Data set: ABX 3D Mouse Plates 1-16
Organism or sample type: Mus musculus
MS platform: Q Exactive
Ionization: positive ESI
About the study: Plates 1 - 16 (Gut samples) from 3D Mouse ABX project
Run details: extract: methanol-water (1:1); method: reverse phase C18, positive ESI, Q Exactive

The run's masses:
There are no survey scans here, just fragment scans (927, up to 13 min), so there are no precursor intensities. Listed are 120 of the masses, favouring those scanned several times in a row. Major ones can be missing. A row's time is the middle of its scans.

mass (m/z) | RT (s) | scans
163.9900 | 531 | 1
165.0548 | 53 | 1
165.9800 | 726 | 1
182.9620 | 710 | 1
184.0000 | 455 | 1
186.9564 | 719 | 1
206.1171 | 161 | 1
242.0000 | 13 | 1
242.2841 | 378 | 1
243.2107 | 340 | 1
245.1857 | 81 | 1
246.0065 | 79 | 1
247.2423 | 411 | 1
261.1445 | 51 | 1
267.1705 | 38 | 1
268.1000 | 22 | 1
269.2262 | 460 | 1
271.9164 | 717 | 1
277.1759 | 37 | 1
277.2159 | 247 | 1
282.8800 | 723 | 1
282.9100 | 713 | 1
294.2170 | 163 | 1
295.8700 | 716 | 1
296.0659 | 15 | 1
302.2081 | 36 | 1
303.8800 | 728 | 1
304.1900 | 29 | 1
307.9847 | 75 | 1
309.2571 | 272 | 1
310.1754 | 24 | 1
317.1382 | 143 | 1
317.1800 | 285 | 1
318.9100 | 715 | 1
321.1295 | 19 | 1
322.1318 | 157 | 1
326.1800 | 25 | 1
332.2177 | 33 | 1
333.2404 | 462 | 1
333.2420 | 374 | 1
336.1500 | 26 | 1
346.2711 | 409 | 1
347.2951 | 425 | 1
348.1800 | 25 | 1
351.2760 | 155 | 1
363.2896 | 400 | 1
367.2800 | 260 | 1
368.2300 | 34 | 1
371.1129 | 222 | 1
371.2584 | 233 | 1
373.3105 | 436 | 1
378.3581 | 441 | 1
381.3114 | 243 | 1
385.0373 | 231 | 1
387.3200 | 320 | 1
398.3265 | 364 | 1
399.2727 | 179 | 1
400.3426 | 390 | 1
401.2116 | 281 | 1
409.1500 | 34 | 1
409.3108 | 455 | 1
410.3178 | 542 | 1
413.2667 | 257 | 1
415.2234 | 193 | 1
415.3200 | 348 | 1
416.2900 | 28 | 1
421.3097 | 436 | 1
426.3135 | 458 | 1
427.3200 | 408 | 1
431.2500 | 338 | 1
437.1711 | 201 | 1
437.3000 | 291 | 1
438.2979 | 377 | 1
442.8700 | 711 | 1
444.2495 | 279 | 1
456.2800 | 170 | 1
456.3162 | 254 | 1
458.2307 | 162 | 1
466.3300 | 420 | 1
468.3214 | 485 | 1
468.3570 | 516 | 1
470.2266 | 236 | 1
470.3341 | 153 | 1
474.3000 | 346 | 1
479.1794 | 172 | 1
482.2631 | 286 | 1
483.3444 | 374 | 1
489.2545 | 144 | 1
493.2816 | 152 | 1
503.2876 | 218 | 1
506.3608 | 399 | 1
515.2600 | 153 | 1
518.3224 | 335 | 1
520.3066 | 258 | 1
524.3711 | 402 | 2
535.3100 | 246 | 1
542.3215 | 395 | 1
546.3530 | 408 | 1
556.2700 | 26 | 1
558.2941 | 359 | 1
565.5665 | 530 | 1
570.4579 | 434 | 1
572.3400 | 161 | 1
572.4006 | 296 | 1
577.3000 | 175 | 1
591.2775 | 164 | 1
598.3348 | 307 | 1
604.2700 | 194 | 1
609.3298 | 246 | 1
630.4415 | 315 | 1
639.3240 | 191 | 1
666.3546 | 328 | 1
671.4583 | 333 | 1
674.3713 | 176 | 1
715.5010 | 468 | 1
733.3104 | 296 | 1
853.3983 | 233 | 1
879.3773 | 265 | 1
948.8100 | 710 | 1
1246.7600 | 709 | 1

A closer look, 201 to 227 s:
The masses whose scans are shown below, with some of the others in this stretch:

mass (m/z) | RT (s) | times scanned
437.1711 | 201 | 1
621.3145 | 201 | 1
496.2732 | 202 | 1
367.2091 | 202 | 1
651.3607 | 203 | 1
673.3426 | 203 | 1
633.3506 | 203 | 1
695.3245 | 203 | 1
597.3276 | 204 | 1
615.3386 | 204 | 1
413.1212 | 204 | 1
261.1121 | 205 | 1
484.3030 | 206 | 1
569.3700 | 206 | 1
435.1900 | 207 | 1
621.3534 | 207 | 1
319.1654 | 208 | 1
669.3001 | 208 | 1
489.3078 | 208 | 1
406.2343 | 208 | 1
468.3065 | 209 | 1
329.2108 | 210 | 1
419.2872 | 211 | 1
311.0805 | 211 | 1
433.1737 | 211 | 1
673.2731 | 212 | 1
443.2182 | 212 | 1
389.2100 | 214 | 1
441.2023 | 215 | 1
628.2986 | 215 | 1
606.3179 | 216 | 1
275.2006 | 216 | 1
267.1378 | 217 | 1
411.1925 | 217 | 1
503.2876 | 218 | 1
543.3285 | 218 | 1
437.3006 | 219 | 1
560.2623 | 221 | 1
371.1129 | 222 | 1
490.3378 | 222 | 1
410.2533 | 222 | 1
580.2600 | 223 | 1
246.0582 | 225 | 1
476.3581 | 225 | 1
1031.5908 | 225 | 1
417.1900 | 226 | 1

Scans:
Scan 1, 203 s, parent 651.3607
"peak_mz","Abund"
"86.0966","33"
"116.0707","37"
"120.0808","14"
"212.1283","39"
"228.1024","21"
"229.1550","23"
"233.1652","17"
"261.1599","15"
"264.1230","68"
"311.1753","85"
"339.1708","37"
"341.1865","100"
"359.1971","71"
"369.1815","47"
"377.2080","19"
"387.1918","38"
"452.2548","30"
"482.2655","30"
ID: Ion formula probably C32H51N4O10+.
Peak formulas, by exact mass:
  482.2655: C29H38O6+•
  452.2548: C28H36O5+•
  387.1918: C21H27N2O5+
  377.2080: C20H29N2O5+
  369.1815: C21H25N2O4+
  359.1971: C20H27N2O4+
  341.1865: C20H25N2O3+
  339.1708: C20H23N2O3+
  311.1753: C19H23N2O2+
  264.1230: C14H18NO4+
  261.1599: C15H21N2O2+
  233.1652: C14H21N2O+
  229.1550: C11H21N2O3+
  228.1024: C14H14NO2+
  212.1283: C11H18NO3+
  120.0808: C8H10N+
  116.0707: C5H10NO2+
  86.0966: C5H12N+

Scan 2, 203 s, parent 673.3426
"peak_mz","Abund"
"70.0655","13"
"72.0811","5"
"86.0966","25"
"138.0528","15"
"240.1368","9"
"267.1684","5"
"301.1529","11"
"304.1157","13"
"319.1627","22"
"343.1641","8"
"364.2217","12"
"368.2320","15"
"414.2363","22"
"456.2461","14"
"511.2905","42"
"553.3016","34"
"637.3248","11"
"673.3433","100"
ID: C32H50N4NaO10+; most likely C32H50N4O10 as [M+Na]+. No structure assigned. Likely class: Carboxylic acids and derivatives.
Structure candidates for C32H50N4O10 [M+Na]+, most likely first:
  CC(C)CC(NC(=O)C(Cc1ccccc1)NCC(=O)C(O)C(O)C(O)CO)C(=O)NC(CC(C)C)C(=O)N1CCCC1C(=O)O (in silico) 0.06
  CCC(C)C(NC(=O)C(Cc1ccccc1)NCC(=O)C(O)C(O)C(O)CO)C(=O)NC(CC(C)C)C(=O)N1CCCC1C(=O)O (in silico) 0.03
  CCC(C)C(NC(=O)C(CC(C)C)NC(=O)C(Cc1ccccc1)NCC(=O)C(O)C(O)C(O)CO)C(=O)N1CCCC1C(=O)O (in silico) 0.03
  none of these 0.88
Peak formulas, by exact mass:
  673.3433: precursor
  456.2461: C23H35N3NaO5+
  414.2363: C21H33N3NaO4+
  364.2217: C17H31N3NaO4+
  301.1529: C15H22N2NaO3+
  267.1684: C12H24N2NaO3+
  240.1368: C14H19NNaO+
  138.0528: C5H9NNaO2+
  86.0966: C5H12N+
  72.0811: C4H10N+
  70.0655: C4H8N+

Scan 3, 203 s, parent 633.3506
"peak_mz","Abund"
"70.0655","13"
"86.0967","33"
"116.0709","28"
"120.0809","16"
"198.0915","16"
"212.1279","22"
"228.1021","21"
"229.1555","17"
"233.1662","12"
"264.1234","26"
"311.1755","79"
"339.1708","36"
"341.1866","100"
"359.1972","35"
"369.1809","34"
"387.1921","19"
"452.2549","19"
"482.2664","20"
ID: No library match. Formula: undetermined. Fragments with one fitting formula: 120.0809 C8H10N+, 116.0709 C5H10NO2+, 86.0967 C5H12N+, 70.0655 C4H8N+. Possible markers: 120.0809 (phenylalanine immonium), 86.0967 (leucine or isoleucine immonium).

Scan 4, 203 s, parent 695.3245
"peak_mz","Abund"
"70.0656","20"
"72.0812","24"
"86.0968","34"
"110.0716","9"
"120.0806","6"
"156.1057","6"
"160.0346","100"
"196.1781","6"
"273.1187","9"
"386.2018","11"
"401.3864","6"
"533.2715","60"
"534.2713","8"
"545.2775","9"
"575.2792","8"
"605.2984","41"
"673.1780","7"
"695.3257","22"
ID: Appears at about the same time as scan 2, and together they fit one molecule, C32H50N4O10, as [M+Na]+ there and [M+2Na-H]+ here. Without that clue: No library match. Formula: undetermined. Precursor loses C6H10O5 to 533.2715. Fragments with one fitting formula: 120.0806 C8H10N+, 110.0716 C5H8N3+, 86.0968 C5H12N+, 72.0812 C4H10N+, 70.0656 C4H8N+. Possible markers: 86.0968 (leucine or isoleucine immonium), 70.0656 (proline immonium).

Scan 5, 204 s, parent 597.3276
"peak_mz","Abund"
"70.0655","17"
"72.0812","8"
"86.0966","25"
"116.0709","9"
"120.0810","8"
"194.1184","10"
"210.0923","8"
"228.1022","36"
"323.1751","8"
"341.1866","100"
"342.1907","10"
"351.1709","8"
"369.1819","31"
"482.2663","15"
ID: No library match. Formula: undetermined. Fragments with one fitting formula: 120.0810 C8H10N+, 116.0709 C5H10NO2+, 86.0966 C5H12N+, 72.0812 C4H10N+, 70.0655 C4H8N+. Possible markers: 86.0966 (leucine or isoleucine immonium), 70.0655 (proline immonium).

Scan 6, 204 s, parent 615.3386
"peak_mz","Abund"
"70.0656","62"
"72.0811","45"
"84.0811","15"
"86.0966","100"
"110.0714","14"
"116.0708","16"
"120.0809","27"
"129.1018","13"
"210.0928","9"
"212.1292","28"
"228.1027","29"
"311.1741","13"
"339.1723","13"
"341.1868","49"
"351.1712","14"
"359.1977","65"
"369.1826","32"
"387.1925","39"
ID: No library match. Formula: undetermined. Fragments with one fitting formula: 120.0809 C8H10N+, 116.0708 C5H10NO2+, 110.0714 C5H8N3+, 86.0966 C5H12N+, 84.0811 C5H10N+, 72.0811 C4H10N+, 70.0656 C4H8N+. Possible markers: 120.0809 (phenylalanine immonium), 86.0966 (leucine or isoleucine immonium), 84.0811 (lysine or pipecolate immonium).

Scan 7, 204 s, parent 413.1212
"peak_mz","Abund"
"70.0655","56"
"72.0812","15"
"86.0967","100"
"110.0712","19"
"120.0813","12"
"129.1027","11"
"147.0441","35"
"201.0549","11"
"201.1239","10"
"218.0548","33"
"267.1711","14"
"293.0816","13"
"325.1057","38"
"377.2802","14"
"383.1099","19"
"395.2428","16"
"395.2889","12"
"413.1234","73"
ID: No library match. Formula: undetermined. Precursor loses CH2O to 383.1099. Fragments with one fitting formula: 129.1027 C6H13N2O+, 120.0813 C8H10N+, 110.0712 C5H8N3+, 86.0967 C5H12N+, 72.0812 C4H10N+, 70.0655 C4H8N+. Possible markers: 110.0712 (histidine immonium), 86.0967 (leucine or isoleucine immonium), 70.0655 (proline immonium).

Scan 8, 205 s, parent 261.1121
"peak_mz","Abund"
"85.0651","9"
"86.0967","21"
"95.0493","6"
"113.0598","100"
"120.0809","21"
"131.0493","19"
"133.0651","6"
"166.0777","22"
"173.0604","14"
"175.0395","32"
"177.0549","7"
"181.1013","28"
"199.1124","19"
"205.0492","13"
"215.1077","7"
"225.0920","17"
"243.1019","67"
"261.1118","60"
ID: Precursor ion composition C15H17O4+; no structure assigned.
Peak formulas, by exact mass:
  261.1118: precursor
  243.1019: C15H15O3+
  225.0920: C15H13O2+
  215.1077: C14H15O2+
  205.0492: C11H9O4+
  199.1124: C14H15O+
  181.1013: C14H13+
  177.0549: C10H9O3+
  175.0395: C10H7O3+
  173.0604: C11H9O2+
  166.0777: C13H10+•
  133.0651: C9H9O+
  131.0493: C9H7O+
  113.0598: C6H9O2+
  95.0493: C6H7O+
  85.0651: C5H9O+

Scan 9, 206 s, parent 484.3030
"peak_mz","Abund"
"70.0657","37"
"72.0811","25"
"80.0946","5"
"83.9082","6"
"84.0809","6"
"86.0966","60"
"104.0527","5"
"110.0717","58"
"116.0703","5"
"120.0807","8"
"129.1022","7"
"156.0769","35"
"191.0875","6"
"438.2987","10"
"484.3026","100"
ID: Ion formula probably C24H42N3O7+. This scan alone may not settle the call.
Peak formulas, by exact mass:
  484.3026: precursor
  438.2987: C23H40N3O5+
  156.0769: C6H10N3O2+
  129.1022: C6H13N2O+
  120.0807: C8H10N+
  116.0703: C5H10NO2+
  110.0717: C5H8N3+
  86.0966: C5H12N+
  84.0809: C5H10N+
  72.0811: C4H10N+
  70.0657: C4H8N+

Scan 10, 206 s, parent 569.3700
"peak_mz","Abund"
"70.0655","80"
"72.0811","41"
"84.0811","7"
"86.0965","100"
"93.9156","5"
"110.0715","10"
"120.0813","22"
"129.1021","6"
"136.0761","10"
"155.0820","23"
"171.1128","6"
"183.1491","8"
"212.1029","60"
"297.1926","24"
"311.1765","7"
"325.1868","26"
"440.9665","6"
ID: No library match. Candidate ion formulas, none certain: C32H49N4O5+ 0.10. Fragments with one fitting formula: 155.0820 C7H11N2O2+, 136.0761 C8H10NO+, 120.0813 C8H10N+, 110.0715 C5H8N3+, 86.0965 C5H12N+, 84.0811 C5H10N+, 72.0811 C4H10N+, 70.0655 C4H8N+. Possible markers: 120.0813 (phenylalanine immonium), 86.0965 (leucine or isoleucine immonium), 70.0655 (proline immonium).

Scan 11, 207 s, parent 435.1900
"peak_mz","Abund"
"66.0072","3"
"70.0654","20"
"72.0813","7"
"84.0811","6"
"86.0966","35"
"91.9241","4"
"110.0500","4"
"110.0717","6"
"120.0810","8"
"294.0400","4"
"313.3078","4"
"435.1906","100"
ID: C23H28N2NaO5+; most likely C23H28N2O5 as [M+Na]+. No structure assigned. This ion alone may not settle the call.
Peak formulas, by exact mass:
  435.1906: precursor
  120.0810: C8H10N+
  86.0966: C5H12N+
  84.0811: C5H10N+
  72.0813: C4H10N+
  70.0654: C4H8N+

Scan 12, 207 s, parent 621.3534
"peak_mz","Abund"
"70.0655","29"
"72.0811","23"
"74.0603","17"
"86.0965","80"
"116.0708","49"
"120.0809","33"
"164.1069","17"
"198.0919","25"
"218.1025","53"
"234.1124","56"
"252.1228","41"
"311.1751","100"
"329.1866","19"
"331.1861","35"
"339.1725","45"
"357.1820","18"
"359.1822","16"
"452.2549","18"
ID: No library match. Formula: undetermined. Fragments with one fitting formula: 120.0809 C8H10N+, 116.0708 C5H10NO2+, 86.0965 C5H12N+, 74.0603 C3H8NO+, 72.0811 C4H10N+, 70.0655 C4H8N+. Possible markers: 120.0809 (phenylalanine immonium), 86.0965 (leucine or isoleucine immonium), 70.0655 (proline immonium).

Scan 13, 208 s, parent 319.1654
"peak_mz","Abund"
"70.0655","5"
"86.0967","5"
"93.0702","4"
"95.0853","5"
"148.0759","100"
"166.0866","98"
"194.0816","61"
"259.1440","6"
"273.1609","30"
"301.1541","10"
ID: C17H23N2O4+; most likely C17H22N2O4 as [M+H]+. No structure assigned.
Peak formulas, by exact mass:
  301.1541: C17H21N2O3+
  273.1609: C16H21N2O2+
  259.1440: C15H19N2O2+
  194.0816: C10H12NO3+
  166.0866: C9H12NO2+
  148.0759: C9H10NO+
  95.0853: C7H11+
  93.0702: C7H9+
  86.0967: C5H12N+
  70.0655: C4H8N+

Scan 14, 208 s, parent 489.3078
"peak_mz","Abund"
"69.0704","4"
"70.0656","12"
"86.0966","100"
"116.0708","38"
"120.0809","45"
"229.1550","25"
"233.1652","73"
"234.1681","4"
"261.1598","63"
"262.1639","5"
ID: Ion formula C26H41N4O5+; adduct and structure open.
Peak formulas, by exact mass:
  261.1598: C15H21N2O2+
  233.1652: C14H21N2O+
  229.1550: C11H21N2O3+
  120.0809: C8H10N+
  116.0708: C5H10NO2+
  86.0966: C5H12N+
  70.0656: C4H8N+
  69.0704: C5H9+

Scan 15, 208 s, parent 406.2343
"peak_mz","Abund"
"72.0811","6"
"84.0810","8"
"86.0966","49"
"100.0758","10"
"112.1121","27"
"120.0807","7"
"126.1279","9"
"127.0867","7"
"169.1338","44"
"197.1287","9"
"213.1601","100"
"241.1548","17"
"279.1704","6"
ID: C21H32N3O5+; most likely C21H31N3O5 as [M+H]+. No structure assigned.
Peak formulas, by exact mass:
  279.1704: C15H23N2O3+
  241.1548: C12H21N2O3+
  213.1601: C11H21N2O2+
  197.1287: C10H17N2O2+
  169.1338: C9H17N2O+
  127.0867: C6H11N2O+
  126.1279: C8H16N+
  120.0807: C8H10N+
  112.1121: C7H14N+
  100.0758: C5H10NO+
  86.0966: C5H12N+
  84.0810: C5H10N+
  72.0811: C4H10N+

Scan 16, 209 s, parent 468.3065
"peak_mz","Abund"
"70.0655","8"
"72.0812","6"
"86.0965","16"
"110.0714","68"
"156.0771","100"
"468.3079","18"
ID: Ion formula C24H42N3O6+; adduct and structure open.
Peak formulas, by exact mass:
  468.3079: precursor
  156.0771: C6H10N3O2+
  110.0714: C5H8N3+
  86.0965: C5H12N+
  72.0812: C4H10N+
  70.0655: C4H8N+

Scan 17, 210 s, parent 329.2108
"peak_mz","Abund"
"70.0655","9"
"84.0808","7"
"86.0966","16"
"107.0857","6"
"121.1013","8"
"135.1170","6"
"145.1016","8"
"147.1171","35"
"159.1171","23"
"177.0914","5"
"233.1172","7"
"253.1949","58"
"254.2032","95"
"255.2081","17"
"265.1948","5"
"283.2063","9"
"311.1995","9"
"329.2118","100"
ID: Level 4: C21H29O3+.
Peak formulas, by exact mass:
  329.2118: precursor
  311.1995: C21H27O2+
  283.2063: C20H27O+
  265.1948: C20H25+
  254.2032: C19H26+•
  253.1949: C19H25+
  233.1172: C14H17O3+
  177.0914: C11H13O2+
  159.1171: C12H15+
  147.1171: C11H15+
  145.1016: C11H13+
  135.1170: C10H15+
  121.1013: C9H13+
  107.0857: C8H11+

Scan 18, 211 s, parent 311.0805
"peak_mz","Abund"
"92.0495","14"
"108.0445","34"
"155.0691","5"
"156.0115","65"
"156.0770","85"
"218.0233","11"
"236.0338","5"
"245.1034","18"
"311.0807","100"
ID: [M+H]+ of Sulfadimethoxine (C12H14N4O4S); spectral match. COc1cc(NS(=O)(=O)c2ccc(N)cc2)nc(OC)n1 Ambiguous: Sulfadoxine (COc1ncnc(NS(=O)(=O)c2ccc(N)cc2)c1OC) fits too.
Peak formulas, by exact mass:
  311.0807: precursor
  245.1034: C12H13N4O2+
  218.0233: C6H8N3O4S+
  156.0770: C6H10N3O2+
  156.0115: C6H6NO2S+
  108.0445: C6H6NO+
  92.0495: C6H6N+

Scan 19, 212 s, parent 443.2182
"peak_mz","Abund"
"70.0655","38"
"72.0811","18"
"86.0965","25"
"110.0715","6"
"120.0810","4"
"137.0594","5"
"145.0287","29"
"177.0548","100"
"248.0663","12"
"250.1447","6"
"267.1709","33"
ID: Ion formula C24H31N2O6+; adduct and structure open.
Peak formulas, by exact mass:
  267.1709: C14H23N2O3+
  250.1447: C14H20NO3+
  177.0548: C10H9O3+
  145.0287: C9H5O2+
  137.0594: C8H9O2+
  120.0810: C8H10N+
  86.0965: C5H12N+
  72.0811: C4H10N+
  70.0655: C4H8N+

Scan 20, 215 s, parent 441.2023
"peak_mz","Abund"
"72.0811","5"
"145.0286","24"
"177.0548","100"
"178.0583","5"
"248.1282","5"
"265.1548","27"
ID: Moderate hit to Diferuloyl putrescine, COc1cc(C=CC(=O)NCCCCNC(=O)C=Cc2ccc(O)c(OC)c2)ccc1O; C24H28N2O6 as [M+H]+. The formula is firmer than the structure.
Peak formulas, by exact mass:
  265.1548: C14H21N2O3+
  248.1282: C14H18NO3+
  177.0548: C10H9O3+
  145.0286: C9H5O2+

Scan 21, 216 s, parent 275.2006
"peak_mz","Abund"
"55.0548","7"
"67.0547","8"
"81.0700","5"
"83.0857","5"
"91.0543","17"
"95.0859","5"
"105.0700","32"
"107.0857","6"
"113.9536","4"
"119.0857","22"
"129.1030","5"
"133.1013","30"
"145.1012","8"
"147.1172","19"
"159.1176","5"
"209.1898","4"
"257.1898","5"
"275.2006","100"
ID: Precursor ion composition C18H27O2+; no structure assigned.
Peak formulas, by exact mass:
  275.2006: precursor
  257.1898: C18H25O+
  209.1898: C14H25O+
  159.1176: C12H15+
  147.1172: C11H15+
  145.1012: C11H13+
  133.1013: C10H13+
  119.0857: C9H11+
  107.0857: C8H11+
  105.0700: C8H9+
  95.0859: C7H11+
  91.0543: C7H7+
  83.0857: C6H11+
  81.0700: C6H9+
  67.0547: C5H7+
  55.0548: C4H7+

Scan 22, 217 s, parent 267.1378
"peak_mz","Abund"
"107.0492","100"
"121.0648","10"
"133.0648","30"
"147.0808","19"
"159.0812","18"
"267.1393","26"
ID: Ion formula C18H19O2+; adduct and structure open.
Peak formulas, by exact mass:
  267.1393: precursor
  159.0812: C11H11O+
  147.0808: C10H11O+
  133.0648: C9H9O+
  121.0648: C8H9O+
  107.0492: C7H7O+

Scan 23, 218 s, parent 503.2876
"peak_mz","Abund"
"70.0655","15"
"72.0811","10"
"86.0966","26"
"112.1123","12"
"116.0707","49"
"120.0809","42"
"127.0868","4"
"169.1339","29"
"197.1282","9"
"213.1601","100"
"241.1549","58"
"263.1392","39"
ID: Ion formula C26H39N4O6+; adduct and structure open.
Peak formulas, by exact mass:
  263.1392: C14H19N2O3+
  241.1549: C12H21N2O3+
  213.1601: C11H21N2O2+
  197.1282: C10H17N2O2+
  169.1339: C9H17N2O+
  127.0868: C6H11N2O+
  120.0809: C8H10N+
  116.0707: C5H10NO2+
  112.1123: C7H14N+
  86.0966: C5H12N+
  72.0811: C4H10N+
  70.0655: C4H8N+

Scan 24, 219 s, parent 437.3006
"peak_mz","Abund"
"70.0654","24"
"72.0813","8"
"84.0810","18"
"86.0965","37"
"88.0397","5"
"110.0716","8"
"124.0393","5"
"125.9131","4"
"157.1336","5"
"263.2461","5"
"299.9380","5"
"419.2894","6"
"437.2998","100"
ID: Formula C24H40N2O5 ([M+H]+), rings plus double bonds: 6. No structure assigned.
Peak formulas, by exact mass:
  437.2998: precursor
  419.2894: C24H39N2O4+
  157.1336: C8H17N2O+
  124.0393: C6H6NO2+
  88.0397: C3H6NO2+
  86.0965: C5H12N+
  84.0810: C5H10N+
  72.0813: C4H10N+
  70.0654: C4H8N+

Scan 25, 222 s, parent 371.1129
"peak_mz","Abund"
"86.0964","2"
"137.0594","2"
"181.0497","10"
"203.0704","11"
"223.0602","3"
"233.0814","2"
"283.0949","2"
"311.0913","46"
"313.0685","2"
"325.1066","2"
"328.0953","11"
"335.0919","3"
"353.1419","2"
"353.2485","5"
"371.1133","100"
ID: Ion formula C20H19O7+; adduct and structure open.
Peak formulas, by exact mass:
  371.1133: precursor
  335.0919: C20H15O5+
  328.0953: C18H16O6+•
  325.1066: C19H17O5+
  311.0913: C18H15O5+
  233.0814: C13H13O4+
  223.0602: C11H11O5+
  203.0704: C12H11O3+
  181.0497: C9H9O4+
  137.0594: C8H9O2+

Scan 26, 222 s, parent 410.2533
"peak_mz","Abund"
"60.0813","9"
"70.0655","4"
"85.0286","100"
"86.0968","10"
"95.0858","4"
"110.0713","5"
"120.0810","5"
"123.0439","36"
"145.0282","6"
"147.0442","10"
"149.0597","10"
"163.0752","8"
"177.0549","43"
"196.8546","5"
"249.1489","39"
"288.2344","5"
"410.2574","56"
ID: acylcarnitine; CAR 15:4;O2; C22H35NO6; [M+H]+.
Peak formulas, by exact mass:
  410.2574: precursor
  249.1489: C15H21O3+
  177.0549: C10H9O3+
  163.0752: C10H11O2+
  149.0597: C9H9O2+
  147.0442: C9H7O2+
  145.0282: C9H5O2+
  123.0439: C7H7O2+
  120.0810: C8H10N+
  95.0858: C7H11+
  86.0968: C5H12N+
  85.0286: C4H5O2+
  70.0655: C4H8N+
  60.0813: C3H10N+

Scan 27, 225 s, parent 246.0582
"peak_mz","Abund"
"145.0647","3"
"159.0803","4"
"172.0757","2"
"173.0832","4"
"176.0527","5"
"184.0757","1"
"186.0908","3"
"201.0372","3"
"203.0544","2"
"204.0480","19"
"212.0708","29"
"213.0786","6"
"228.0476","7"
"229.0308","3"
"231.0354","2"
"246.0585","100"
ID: Ion formula C13H12NO2S+; adduct and structure open.
Peak formulas, by exact mass:
  246.0585: precursor
  228.0476: C13H10NOS+
  213.0786: C13H11NO2+•
  212.0708: C13H10NO2+
  204.0480: C11H10NOS+
  201.0372: C12H9OS+
  186.0908: C12H12NO+
  184.0757: C12H10NO+
  176.0527: C10H10NS+
  173.0832: C11H11NO+•
  172.0757: C11H10NO+
  159.0803: C11H11O+
  145.0647: C10H9O+

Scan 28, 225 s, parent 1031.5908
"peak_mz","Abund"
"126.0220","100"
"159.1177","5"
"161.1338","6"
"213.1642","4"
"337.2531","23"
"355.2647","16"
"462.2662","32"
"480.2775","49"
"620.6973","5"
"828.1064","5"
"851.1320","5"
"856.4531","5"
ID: Ion formula C52H91N2O14S2+; adduct and structure open. Likely class: Steroids and steroid derivatives.
Peak formulas, by exact mass:
  355.2647: C24H35O2+
  213.1642: C16H21+
  159.1177: C12H15+
  126.0220: C2H8NO3S+

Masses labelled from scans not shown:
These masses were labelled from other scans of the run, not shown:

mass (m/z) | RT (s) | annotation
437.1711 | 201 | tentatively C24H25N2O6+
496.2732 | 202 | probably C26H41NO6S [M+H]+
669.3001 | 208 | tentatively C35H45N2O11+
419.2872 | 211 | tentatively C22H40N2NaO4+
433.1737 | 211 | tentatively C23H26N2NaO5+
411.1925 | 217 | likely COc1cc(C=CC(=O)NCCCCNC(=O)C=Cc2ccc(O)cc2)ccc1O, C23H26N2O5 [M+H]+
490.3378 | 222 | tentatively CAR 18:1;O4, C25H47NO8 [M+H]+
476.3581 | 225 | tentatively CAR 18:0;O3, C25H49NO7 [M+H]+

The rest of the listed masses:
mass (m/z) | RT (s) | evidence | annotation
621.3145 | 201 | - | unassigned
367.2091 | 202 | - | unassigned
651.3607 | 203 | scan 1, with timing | probably [M+H]+ of the molecule that gives 673.3426 (C32H50N4O10)
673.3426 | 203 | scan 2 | probably C32H50N4O10 [M+Na]+
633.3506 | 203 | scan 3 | unassigned
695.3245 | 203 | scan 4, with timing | probably [M+2Na-H]+ of the molecule that gives 673.3426 (C32H50N4O10)
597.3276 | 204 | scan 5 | unassigned
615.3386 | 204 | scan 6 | unassigned
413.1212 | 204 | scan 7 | unassigned
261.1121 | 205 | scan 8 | C15H17O4+
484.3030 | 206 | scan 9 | tentatively C24H42N3O7+
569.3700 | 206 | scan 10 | unassigned
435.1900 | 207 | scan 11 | probably C23H28N2O5 [M+Na]+
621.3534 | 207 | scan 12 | unassigned
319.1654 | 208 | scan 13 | probably C17H22N2O4 [M+H]+
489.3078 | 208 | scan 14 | C26H41N4O5+
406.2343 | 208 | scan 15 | probably C21H31N3O5 [M+H]+
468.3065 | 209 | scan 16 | C24H42N3O6+
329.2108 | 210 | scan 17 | C21H29O3+
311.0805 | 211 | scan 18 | putatively Sulfadimethoxine or an isomer, C12H14N4O4S [M+H]+, often an added standard
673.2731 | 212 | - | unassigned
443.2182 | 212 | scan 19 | C24H31N2O6+
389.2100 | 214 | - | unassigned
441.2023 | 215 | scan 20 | tentatively Diferuloyl putrescine or an isomer, C24H28N2O6 [M+H]+
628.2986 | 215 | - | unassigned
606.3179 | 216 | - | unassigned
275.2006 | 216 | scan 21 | C18H27O2+
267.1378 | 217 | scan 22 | C18H19O2+
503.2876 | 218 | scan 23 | C26H39N4O6+
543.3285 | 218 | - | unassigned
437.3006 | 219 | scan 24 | probably C24H40N2O5 [M+H]+
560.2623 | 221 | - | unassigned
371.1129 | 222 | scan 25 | C20H19O7+
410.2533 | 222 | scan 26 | CAR 15:4;O2, C22H35NO6 [M+H]+
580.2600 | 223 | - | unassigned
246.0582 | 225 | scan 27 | C13H12NO2S+
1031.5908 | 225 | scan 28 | C52H91N2O14S2+
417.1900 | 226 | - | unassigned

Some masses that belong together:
- At 203 s, 3 masses probably come from one molecule, C32H50N4O10: 673.3426 [M+Na]+, 651.3607 [M+H]+ and 695.3245 [M+2Na-H]+.